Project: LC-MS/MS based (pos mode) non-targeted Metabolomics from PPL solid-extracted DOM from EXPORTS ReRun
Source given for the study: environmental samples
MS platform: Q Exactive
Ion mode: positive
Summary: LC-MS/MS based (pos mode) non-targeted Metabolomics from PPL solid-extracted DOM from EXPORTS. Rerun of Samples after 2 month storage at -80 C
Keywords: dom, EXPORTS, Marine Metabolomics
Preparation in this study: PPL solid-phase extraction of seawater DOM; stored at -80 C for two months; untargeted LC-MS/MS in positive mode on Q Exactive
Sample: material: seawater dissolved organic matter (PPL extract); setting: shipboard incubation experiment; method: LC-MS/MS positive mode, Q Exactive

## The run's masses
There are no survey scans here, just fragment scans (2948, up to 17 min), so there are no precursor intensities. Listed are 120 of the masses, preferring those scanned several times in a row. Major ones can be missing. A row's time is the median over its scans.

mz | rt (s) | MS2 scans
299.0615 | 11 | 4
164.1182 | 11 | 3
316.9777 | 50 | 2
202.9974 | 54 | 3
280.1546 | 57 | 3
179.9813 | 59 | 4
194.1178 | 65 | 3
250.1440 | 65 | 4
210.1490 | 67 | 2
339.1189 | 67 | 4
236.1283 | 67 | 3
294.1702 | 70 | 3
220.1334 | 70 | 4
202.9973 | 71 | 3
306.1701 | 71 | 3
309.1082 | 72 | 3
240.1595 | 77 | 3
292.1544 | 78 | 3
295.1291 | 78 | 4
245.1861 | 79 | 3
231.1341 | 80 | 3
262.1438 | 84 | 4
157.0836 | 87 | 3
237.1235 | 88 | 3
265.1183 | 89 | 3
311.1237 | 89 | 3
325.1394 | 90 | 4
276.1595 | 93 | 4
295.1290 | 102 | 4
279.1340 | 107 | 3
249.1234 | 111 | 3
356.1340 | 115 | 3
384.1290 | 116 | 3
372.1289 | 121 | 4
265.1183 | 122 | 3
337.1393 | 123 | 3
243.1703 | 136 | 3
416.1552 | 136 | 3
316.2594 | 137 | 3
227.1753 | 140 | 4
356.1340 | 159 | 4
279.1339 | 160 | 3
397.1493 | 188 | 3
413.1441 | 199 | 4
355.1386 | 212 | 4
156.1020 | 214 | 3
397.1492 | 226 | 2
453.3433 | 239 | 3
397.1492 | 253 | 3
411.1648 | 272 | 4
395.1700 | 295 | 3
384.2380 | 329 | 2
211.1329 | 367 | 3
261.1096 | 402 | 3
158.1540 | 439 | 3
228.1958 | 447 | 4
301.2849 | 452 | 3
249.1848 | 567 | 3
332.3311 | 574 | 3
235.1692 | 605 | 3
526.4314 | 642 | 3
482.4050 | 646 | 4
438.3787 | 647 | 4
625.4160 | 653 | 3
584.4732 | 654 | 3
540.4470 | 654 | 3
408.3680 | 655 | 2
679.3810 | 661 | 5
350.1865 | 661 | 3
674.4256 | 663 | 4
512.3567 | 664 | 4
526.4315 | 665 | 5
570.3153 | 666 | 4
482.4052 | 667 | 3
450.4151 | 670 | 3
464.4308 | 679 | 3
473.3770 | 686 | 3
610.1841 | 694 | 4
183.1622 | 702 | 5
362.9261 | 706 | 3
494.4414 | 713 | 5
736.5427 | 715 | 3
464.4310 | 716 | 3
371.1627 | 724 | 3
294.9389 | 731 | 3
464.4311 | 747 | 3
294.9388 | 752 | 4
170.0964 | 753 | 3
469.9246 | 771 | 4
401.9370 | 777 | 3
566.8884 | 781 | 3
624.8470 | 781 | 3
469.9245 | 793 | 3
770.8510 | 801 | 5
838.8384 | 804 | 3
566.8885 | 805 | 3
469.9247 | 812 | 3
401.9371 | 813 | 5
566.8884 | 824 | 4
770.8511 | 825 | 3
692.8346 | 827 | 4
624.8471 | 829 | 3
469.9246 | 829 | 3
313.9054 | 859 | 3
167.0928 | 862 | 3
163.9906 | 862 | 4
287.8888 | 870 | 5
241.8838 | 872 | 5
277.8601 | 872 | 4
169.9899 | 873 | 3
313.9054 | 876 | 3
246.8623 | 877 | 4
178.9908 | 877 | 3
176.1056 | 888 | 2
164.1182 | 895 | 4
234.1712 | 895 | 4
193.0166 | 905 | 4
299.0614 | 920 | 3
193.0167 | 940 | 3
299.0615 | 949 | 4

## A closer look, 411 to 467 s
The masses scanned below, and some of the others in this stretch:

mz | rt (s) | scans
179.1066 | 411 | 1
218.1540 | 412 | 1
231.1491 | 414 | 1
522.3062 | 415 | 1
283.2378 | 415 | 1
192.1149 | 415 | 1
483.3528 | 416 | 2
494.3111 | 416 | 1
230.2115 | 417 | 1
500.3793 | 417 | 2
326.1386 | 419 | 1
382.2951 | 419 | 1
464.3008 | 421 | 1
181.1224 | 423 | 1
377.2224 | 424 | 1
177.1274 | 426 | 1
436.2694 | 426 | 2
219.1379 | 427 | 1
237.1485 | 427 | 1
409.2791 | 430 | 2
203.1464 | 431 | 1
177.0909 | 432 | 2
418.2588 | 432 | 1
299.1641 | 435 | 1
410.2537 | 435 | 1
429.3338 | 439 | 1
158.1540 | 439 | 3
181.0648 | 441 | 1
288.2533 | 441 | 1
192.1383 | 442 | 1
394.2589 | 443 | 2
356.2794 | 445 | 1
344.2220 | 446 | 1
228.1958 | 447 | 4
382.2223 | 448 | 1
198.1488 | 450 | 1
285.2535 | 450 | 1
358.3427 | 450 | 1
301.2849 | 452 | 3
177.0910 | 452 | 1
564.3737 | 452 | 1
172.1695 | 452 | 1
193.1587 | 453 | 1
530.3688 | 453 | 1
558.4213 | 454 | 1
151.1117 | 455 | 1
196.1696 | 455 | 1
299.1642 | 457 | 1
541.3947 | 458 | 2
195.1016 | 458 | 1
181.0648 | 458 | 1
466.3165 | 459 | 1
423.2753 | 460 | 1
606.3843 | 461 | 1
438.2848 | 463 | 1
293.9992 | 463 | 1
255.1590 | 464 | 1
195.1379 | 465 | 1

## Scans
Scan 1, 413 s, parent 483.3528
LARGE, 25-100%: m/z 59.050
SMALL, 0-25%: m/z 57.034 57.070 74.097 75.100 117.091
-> [M+H]+ of C24H50O9; probably PPG (8), CC(O)COC(C)COC(C)COC(C)COC(C)COC(C)COC(C)COC(C)CO or a near isomer. Confidence 0.78. Class: Organooxygen compounds.
Assigned peaks: 117.091 C6H13O2+ | 59.050 C3H7O+ | 57.034 C3H5O+
Possible structures for C24H50O9 [M+H]+ (probability): PPG (8), CC(O)COC(C)COC(C)COC(C)COC(C)COC(C)COC(C)COC(C)CO, p=43% | CC(O)COC(C)COC(C)COC(C)COCC(C)OCC(C)OCC(C)OCC(C)O, p=6% | something else, p=51%

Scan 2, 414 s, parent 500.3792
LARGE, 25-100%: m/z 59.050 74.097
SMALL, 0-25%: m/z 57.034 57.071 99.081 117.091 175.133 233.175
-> Comes out with scan 1, and the two masses fit one molecule, C24H50O9, as [M+H]+ there and [M+NH4]+ here. That would make the ion C24H54NO9+.
Assigned peaks: 175.133 C9H19O3+ | 117.091 C6H13O2+ | 59.050 C3H7O+ | 57.071 C4H9+ | 57.034 C3H5O+

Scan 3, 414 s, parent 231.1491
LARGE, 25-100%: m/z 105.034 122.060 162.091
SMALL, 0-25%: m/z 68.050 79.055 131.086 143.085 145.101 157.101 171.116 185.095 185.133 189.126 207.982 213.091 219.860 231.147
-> Likely formula C14H18N2O ([M+H]+, ion C14H19N2O+). Confidence 0.96. Class: Benzene and substituted derivatives.
Assigned peaks: 162.091 C10H12NO+ loss of C4H7N | 122.060 C7H8NO+ loss of C7H11N | 105.034 C7H5O+ loss of C7H14N2 | 79.055 C6H7+ loss of C8H12N2O | 68.050 C4H6N+ loss of C10H13NO

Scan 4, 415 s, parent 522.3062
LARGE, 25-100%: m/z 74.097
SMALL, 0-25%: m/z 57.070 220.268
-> Composition C28H44NO8+; not identified further. Confidence 0.91. Class: Carboxylic acids and derivatives.
Assigned peaks: 74.097 C4H12N+ | 57.070 C4H9+

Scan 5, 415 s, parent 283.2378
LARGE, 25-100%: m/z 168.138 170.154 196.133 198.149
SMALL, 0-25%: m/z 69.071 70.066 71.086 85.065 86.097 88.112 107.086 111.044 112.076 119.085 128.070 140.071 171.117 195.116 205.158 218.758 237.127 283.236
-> Likely formula C16H30N2O2 ([M+H]+, ion C16H31N2O2+). Confidence 0.91.
Assigned peaks: 283.236 C16H31N2O2+ precursor | 198.149 C11H20NO2+ loss of C5H11N | 196.133 C11H18NO2+ loss of C5H13N | 170.154 C10H20NO+ loss of C6H11NO | 168.138 C10H18NO+ loss of C6H13NO | 140.071 C7H10NO2+ loss of C9H21N | 128.070 C6H10NO2+ loss of C10H21N | 119.085 C9H11+ | 112.076 C6H10NO+ loss of C10H21NO | 111.044 C6H7O2+ loss of C10H24N2 | 107.086 C8H11+ loss of C8H20N2O2 | 88.112 C5H14N+ loss of C11H17NO2 | 86.097 C5H12N+ loss of C11H19NO2 | 85.065 C5H9O+ loss of C11H22N2O | 71.086 C5H11+ | 70.066 C4H8N+ | 69.071 C5H9+

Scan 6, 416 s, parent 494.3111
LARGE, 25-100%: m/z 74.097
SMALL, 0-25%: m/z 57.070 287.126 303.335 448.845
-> Formula candidates: C27H44NO7+, score 0.57. Under C27H44NO7+: assigned product ions: 74.097 C4H12N+, 57.070 C4H9+. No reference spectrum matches.

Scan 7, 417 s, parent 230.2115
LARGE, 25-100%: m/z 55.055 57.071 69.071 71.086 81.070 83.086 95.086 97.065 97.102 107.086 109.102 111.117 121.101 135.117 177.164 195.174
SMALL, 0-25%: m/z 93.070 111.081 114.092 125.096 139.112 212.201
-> Composition C13H28NO2+; not identified further. Confidence 0.99. Class: Fatty Acyls.
Assigned peaks: 212.201 C13H26NO+ loss of H2O | 195.174 C13H23O+ loss of H2O + NH3 | 177.164 C13H21+ loss of 2 H2O + NH3 | 135.117 C10H15+ | 125.096 C8H13O+ | 121.101 C9H13+ | 114.092 C6H12NO+ loss of C7H16O | 111.117 C8H15+ loss of C5H13NO2 | 111.081 C7H11O+ | 109.102 C8H13+ | 107.086 C8H11+ | 97.102 C7H13+ loss of C6H15NO2 | 97.065 C6H9O+ | 95.086 C7H11+ | 93.070 C7H9+ | 83.086 C6H11+ loss of C7H17NO2 | 81.070 C6H9+ | 71.086 C5H11+ loss of C8H17NO2 | 69.071 C5H9+ loss of C8H19NO2 | 57.071 C4H9+ loss of C9H19NO2 | 55.055 C4H7+ loss of C9H21NO2

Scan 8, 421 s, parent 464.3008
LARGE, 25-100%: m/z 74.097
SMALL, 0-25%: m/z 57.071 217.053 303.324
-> Best ion formula, uncertain: C26H42NO6+. This scan alone may not settle the call. Confidence 0.74.
Assigned peaks: 74.097 C4H12N+ | 57.071 C4H9+

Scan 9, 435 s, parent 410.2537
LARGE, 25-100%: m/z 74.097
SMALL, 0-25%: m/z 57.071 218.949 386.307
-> Composition C22H36NO6+; not identified further. Confidence 0.94.
Assigned peaks: 74.097 C4H12N+ | 57.071 C4H9+

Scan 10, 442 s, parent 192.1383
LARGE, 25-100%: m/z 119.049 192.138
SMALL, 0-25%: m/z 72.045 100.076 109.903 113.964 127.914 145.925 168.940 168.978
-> Composition C12H18NO+; not identified further. Confidence 1.00. Class: Benzene and substituted derivatives.
Assigned peaks: 192.138 C12H18NO+ precursor | 119.049 C8H7O+ loss of C4H11N | 100.076 C5H10NO+ loss of C7H8 | 72.045 C3H6NO+ loss of C9H12

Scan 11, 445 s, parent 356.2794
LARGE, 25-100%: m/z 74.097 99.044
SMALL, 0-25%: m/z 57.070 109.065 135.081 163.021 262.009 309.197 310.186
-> Composition C20H38NO4+; not identified further. Confidence 0.90.
Assigned peaks: 109.065 C7H9O+ | 99.044 C5H7O2+ | 74.097 C4H12N+ | 57.070 C4H9+

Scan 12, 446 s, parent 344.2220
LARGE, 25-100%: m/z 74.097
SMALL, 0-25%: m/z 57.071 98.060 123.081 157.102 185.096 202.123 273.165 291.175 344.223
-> Best ion formula, uncertain: C21H30NO3+. Confidence 0.85.
Assigned peaks: 344.223 C21H30NO3+ precursor | 202.123 C13H16NO+ loss of C8H14O2 | 185.096 C13H13O+ loss of C8H17NO2 | 98.060 C5H8NO+ | 74.097 C4H12N+ | 57.071 C4H9+

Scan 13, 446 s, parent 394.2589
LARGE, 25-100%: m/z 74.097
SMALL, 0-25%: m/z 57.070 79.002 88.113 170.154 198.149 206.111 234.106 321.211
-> Best ion formula, uncertain: C22H36NO5+. Confidence 0.69.
Assigned peaks: 198.149 C11H20NO2+ loss of C11H16O3 | 170.154 C10H20NO+ | 74.097 C4H12N+ | 57.070 C4H9+

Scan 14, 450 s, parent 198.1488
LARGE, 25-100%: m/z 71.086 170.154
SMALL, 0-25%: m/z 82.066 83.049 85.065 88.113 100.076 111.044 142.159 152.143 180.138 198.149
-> Tentatively 6-oxo-6-(pentylamino)hexanoic acid, CCCCCNC(=O)CCCCC(=O)O or a related isomer (C11H21NO3, [M+H-H2O]+). Confidence 0.51.
Assigned peaks: 198.149 C11H20NO2+ precursor | 170.154 C10H20NO+ loss of CO | 152.143 C10H18N+ loss of CH2O2 | 111.044 C6H7O2+ loss of C5H13N | 88.113 C5H14N+ loss of C6H6O2 | 85.065 C5H9O+ loss of C6H11NO | 71.086 C5H11+ loss of C6H9NO2
Possible structures for C11H21NO3 [M+H-H2O]+ (probability): 6-oxo-6-(pentylamino)hexanoic acid, CCCCCNC(=O)CCCCC(=O)O, p=24% | 6-(2-methylbutylamino)-6-oxohexanoic acid, CCC(C)CNC(=O)CCCCC(=O)O, p=16% | 6-(3-methylbutylamino)-6-oxohexanoic acid, CC(C)CCNC(=O)CCCCC(=O)O, p=5% | something else, p=55%

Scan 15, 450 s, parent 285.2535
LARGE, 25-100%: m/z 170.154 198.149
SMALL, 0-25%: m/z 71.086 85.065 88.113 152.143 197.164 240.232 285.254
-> Tentatively N,N'-dipentylhexanediamide, CCCCCNC(=O)CCCCC(=O)NCCCCC (C16H32N2O2, [M+H]+). Confidence 0.59. Class: Fatty Acyls.
Assigned peaks: 285.254 C16H33N2O2+ precursor | 198.149 C11H20NO2+ loss of C5H13N | 197.164 C11H21N2O+ loss of C5H12O | 170.154 C10H20NO+ loss of C6H13NO | 88.113 C5H14N+ loss of C11H19NO2 | 85.065 C5H9O+ | 71.086 C5H11+
Possible structures for C16H32N2O2 [M+H]+ (probability): N,N'-dipentylhexanediamide, CCCCCNC(=O)CCCCC(=O)NCCCCC, p=59% | N,N'-bis(3-methylbutyl)hexanediamide, CC(C)CCNC(=O)CCCCC(=O)NCCC(C)C, p=6% | something else, p=35%

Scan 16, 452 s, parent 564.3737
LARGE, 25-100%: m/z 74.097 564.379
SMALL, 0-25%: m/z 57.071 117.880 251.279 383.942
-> Low-mass fragments fit 74.097 C4H12N+. Formula candidates: C28H54NO10+, score 0.43. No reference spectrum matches.

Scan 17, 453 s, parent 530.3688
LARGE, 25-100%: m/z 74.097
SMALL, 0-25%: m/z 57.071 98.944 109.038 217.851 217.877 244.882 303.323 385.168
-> Low-mass fragments fit 74.097 C4H12N+. Formula candidates: C28H52NO8+, score 0.20. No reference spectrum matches.

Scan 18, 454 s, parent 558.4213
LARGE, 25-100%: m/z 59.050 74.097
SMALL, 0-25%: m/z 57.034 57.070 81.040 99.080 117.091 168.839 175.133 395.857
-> Composition C27H60NO10+; not identified further. Confidence 0.97. Class: Organooxygen compounds.
Assigned peaks: 175.133 C9H19O3+ | 117.091 C6H13O2+ | 59.050 C3H7O+ | 57.034 C3H5O+

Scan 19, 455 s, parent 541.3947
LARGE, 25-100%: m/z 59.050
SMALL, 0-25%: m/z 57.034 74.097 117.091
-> Likely PPG (9), CC(O)COC(C)COC(C)COC(C)COC(C)COC(C)COC(C)COC(C)COC(C)CO (C27H56O10, [M+H]+). Confidence 0.72. Class: Organooxygen compounds.
Assigned peaks: 117.091 C6H13O2+ | 59.050 C3H7O+ | 57.034 C3H5O+
Possible structures for C27H56O10 [M+H]+ (probability): PPG (9), CC(O)COC(C)COC(C)COC(C)COC(C)COC(C)COC(C)COC(C)COC(C)CO, p=72% | something else, p=28%

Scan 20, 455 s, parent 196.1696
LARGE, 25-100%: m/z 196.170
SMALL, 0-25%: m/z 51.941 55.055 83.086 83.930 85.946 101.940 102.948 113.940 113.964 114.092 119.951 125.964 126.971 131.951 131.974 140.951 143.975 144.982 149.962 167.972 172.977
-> Likely formula C12H21NO ([M+H]+, ion C12H22NO+).

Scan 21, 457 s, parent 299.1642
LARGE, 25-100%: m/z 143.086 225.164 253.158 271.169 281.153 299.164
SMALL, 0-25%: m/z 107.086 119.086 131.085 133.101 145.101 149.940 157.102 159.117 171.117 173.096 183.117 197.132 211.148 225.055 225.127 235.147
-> Composition C19H23O3+; not identified further. Confidence 1.00.
Assigned peaks: 299.164 C19H23O3+ precursor | 281.153 C19H21O2+ loss of H2O | 271.169 C18H23O2+ loss of CO | 253.158 C18H21O+ loss of CH2O2 | 225.164 C17H21+ loss of C2H2O3 | 211.148 C16H19+ loss of C3H4O3 | 197.132 C15H17+ loss of C4H6O3 | 183.117 C14H15+ loss of C5H8O3 | 173.096 C12H13O+ loss of C7H10O2 | 171.117 C13H15+ loss of C6H8O3 | 159.117 C12H15+ loss of C7H8O3 | 157.102 C12H13+ loss of C7H10O3 | 145.101 C11H13+ loss of C8H10O3 | 143.086 C11H11+ loss of C8H12O3 | 133.101 C10H13+ loss of C9H10O3 | 131.085 C10H11+ loss of C9H12O3 | 119.086 C9H11+ loss of C10H12O3 | 107.086 C8H11+ loss of C11H12O3

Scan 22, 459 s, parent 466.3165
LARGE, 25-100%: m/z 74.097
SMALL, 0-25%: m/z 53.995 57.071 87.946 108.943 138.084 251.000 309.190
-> Best ion formula, uncertain: C26H44NO6+. Confidence 0.63.
Assigned peaks: 74.097 C4H12N+ | 57.071 C4H9+

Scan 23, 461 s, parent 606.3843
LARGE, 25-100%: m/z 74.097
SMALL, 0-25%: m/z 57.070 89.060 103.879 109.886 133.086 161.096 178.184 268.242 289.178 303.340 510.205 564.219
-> Low-mass fragments fit 133.086 C6H13O3+, 89.060 C4H9O2+, 74.097 C4H12N+, 57.070 C4H9+. No formula scored well. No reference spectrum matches.

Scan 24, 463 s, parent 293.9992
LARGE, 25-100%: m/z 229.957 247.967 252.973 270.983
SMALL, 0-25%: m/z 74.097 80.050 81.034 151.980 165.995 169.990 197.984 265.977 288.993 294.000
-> Likely inorganic or metal-containing ion. Confidence 0.80.

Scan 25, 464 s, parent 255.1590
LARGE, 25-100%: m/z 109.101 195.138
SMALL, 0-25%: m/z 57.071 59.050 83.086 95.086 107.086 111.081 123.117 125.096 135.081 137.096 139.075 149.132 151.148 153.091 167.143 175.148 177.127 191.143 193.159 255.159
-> Likely formula C14H22O4 ([M+H]+, ion C14H23O4+). Confidence 0.91.
Assigned peaks: 255.159 C14H23O4+ precursor | 195.138 C12H19O2+ loss of C2H4O2 | 193.159 C13H21O+ loss of CH2O3 | 191.143 C13H19O+ loss of CH2O2 + H2O | 167.143 C11H19O+ loss of C3H4O3 | 153.091 C9H13O2+ loss of C5H10O2 | 151.148 C11H19+ loss of C3H4O4 | 149.132 C11H17+ loss of C3H6O4 | 139.075 C8H11O2+ loss of C6H12O2 | 137.096 C9H13O+ loss of C5H10O3 | 135.081 C9H11O+ loss of C5H12O3 | 125.096 C8H13O+ loss of C6H10O3 | 111.081 C7H11O+ loss of C7H12O3 | 109.101 C8H13+ loss of C6H10O4 | 95.086 C7H11+ loss of C7H12O4 | 57.071 C4H9+ loss of C10H14O4

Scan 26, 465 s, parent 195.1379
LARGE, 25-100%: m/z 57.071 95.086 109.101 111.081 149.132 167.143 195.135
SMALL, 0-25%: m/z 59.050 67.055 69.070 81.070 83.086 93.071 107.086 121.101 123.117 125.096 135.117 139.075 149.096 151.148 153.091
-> Composition C12H19O2+; not identified further. Confidence 1.00.
Assigned peaks: 167.143 C11H19O+ loss of CO | 153.091 C9H13O2+ loss of C3H6 | 151.148 C11H19+ loss of CO2 | 149.132 C11H17+ loss of CH2O2 | 149.096 C10H13O+ loss of C2H6O | 139.075 C8H11O2+ loss of C4H8 | 135.117 C10H15+ loss of C2H4O2 | 125.096 C8H13O+ loss of C4H6O | 123.117 C9H15+ loss of C3H4O2 | 121.101 C9H13+ loss of C3H6O2 | 111.081 C7H11O+ loss of C5H8O | 109.101 C8H13+ loss of C4H6O2 | 107.086 C8H11+ loss of C4H8O2 | 95.086 C7H11+ loss of C5H8O2 | 93.071 C7H9+ loss of C5H10O2 | 83.086 C6H11+ loss of C6H8O2 | 81.070 C6H9+ loss of C6H10O2 | 69.070 C5H9+ loss of C7H10O2 | 67.055 C5H7+ loss of C7H12O2 | 59.050 C3H7O+ loss of C9H12O | 57.071 C4H9+ loss of C8H10O2

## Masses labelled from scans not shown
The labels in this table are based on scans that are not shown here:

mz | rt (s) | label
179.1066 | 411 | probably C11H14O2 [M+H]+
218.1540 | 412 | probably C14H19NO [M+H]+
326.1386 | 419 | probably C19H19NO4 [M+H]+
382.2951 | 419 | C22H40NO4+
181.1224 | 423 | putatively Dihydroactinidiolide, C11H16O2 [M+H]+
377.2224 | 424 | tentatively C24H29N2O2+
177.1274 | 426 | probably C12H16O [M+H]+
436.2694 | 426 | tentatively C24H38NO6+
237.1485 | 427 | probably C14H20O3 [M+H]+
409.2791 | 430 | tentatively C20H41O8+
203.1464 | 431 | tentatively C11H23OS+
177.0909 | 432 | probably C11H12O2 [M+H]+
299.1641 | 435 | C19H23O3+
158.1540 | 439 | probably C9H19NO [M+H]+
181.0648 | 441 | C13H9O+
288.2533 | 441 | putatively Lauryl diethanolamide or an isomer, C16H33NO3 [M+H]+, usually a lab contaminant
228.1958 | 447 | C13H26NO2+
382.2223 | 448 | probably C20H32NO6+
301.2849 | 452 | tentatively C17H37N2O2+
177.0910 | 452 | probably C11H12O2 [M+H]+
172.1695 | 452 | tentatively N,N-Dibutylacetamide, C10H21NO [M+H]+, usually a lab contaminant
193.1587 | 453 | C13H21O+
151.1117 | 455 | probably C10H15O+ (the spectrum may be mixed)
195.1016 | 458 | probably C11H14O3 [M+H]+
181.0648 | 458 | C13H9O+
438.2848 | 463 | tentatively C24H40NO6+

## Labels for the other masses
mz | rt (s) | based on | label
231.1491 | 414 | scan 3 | probably C14H18N2O [M+H]+
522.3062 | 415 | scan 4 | C28H44NO8+
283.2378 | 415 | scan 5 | probably C16H30N2O2 [M+H]+
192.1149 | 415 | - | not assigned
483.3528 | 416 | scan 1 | likely PPG (8) or an isomer, C24H50O9 [M+H]+, usually a lab contaminant
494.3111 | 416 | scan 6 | not assigned
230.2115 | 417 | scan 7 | C13H28NO2+
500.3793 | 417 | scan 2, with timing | probably [M+NH4]+ of the molecule that gives 483.3528 (likely PPG (8) or an isomer), usually a lab contaminant
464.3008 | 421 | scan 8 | tentatively C26H42NO6+
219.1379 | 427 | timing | probably [M+H-H2O]+ of the molecule that gives 237.1485 (C14H20O3)
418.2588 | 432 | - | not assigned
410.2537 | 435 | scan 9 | C22H36NO6+
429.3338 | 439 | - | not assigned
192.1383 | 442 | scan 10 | C12H18NO+
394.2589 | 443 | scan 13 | tentatively C22H36NO5+
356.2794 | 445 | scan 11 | C20H38NO4+
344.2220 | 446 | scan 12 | tentatively C21H30NO3+
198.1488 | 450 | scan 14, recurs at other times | tentatively 6-oxo-6-(pentylamino)hexanoic acid or an isomer, C11H21NO3 [M+H-H2O]+ (perhaps background, or a peak's tail)
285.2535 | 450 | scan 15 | tentatively N,N'-dipentylhexanediamide, C16H32N2O2 [M+H]+, usually a lab contaminant
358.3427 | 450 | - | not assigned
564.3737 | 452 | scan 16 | not assigned
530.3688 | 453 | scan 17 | not assigned
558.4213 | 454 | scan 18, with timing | probably [M+NH4]+ of the molecule that gives 541.3947 (likely PPG (9)), usually a lab contaminant
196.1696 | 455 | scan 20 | probably C12H21NO [M+H]+
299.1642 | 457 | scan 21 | C19H23O3+
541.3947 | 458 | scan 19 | likely PPG (9), C27H56O10 [M+H]+, usually a lab contaminant
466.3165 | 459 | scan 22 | tentatively C26H44NO6+
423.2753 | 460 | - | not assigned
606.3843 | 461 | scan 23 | not assigned
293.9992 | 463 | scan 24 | probably an inorganic or metal-containing ion
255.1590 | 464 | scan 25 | probably C14H22O4 [M+H]+
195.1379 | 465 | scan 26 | C12H19O2+

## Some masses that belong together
- At 416 s, 2 masses probably come from one molecule, likely PPG (8) or an isomer (C24H50O9), usually a lab contaminant: 483.3528 [M+H]+ and 500.3793 [M+NH4]+.
- At 427 s, 2 masses probably come from one molecule, C14H20O3: 237.1485 [M+H]+ and 219.1379 [M+H-H2O]+.
- At 458 s, 2 masses probably come from one molecule, likely PPG (9) (C27H56O10), usually a lab contaminant: 541.3947 [M+H]+ and 558.4213 [M+NH4]+.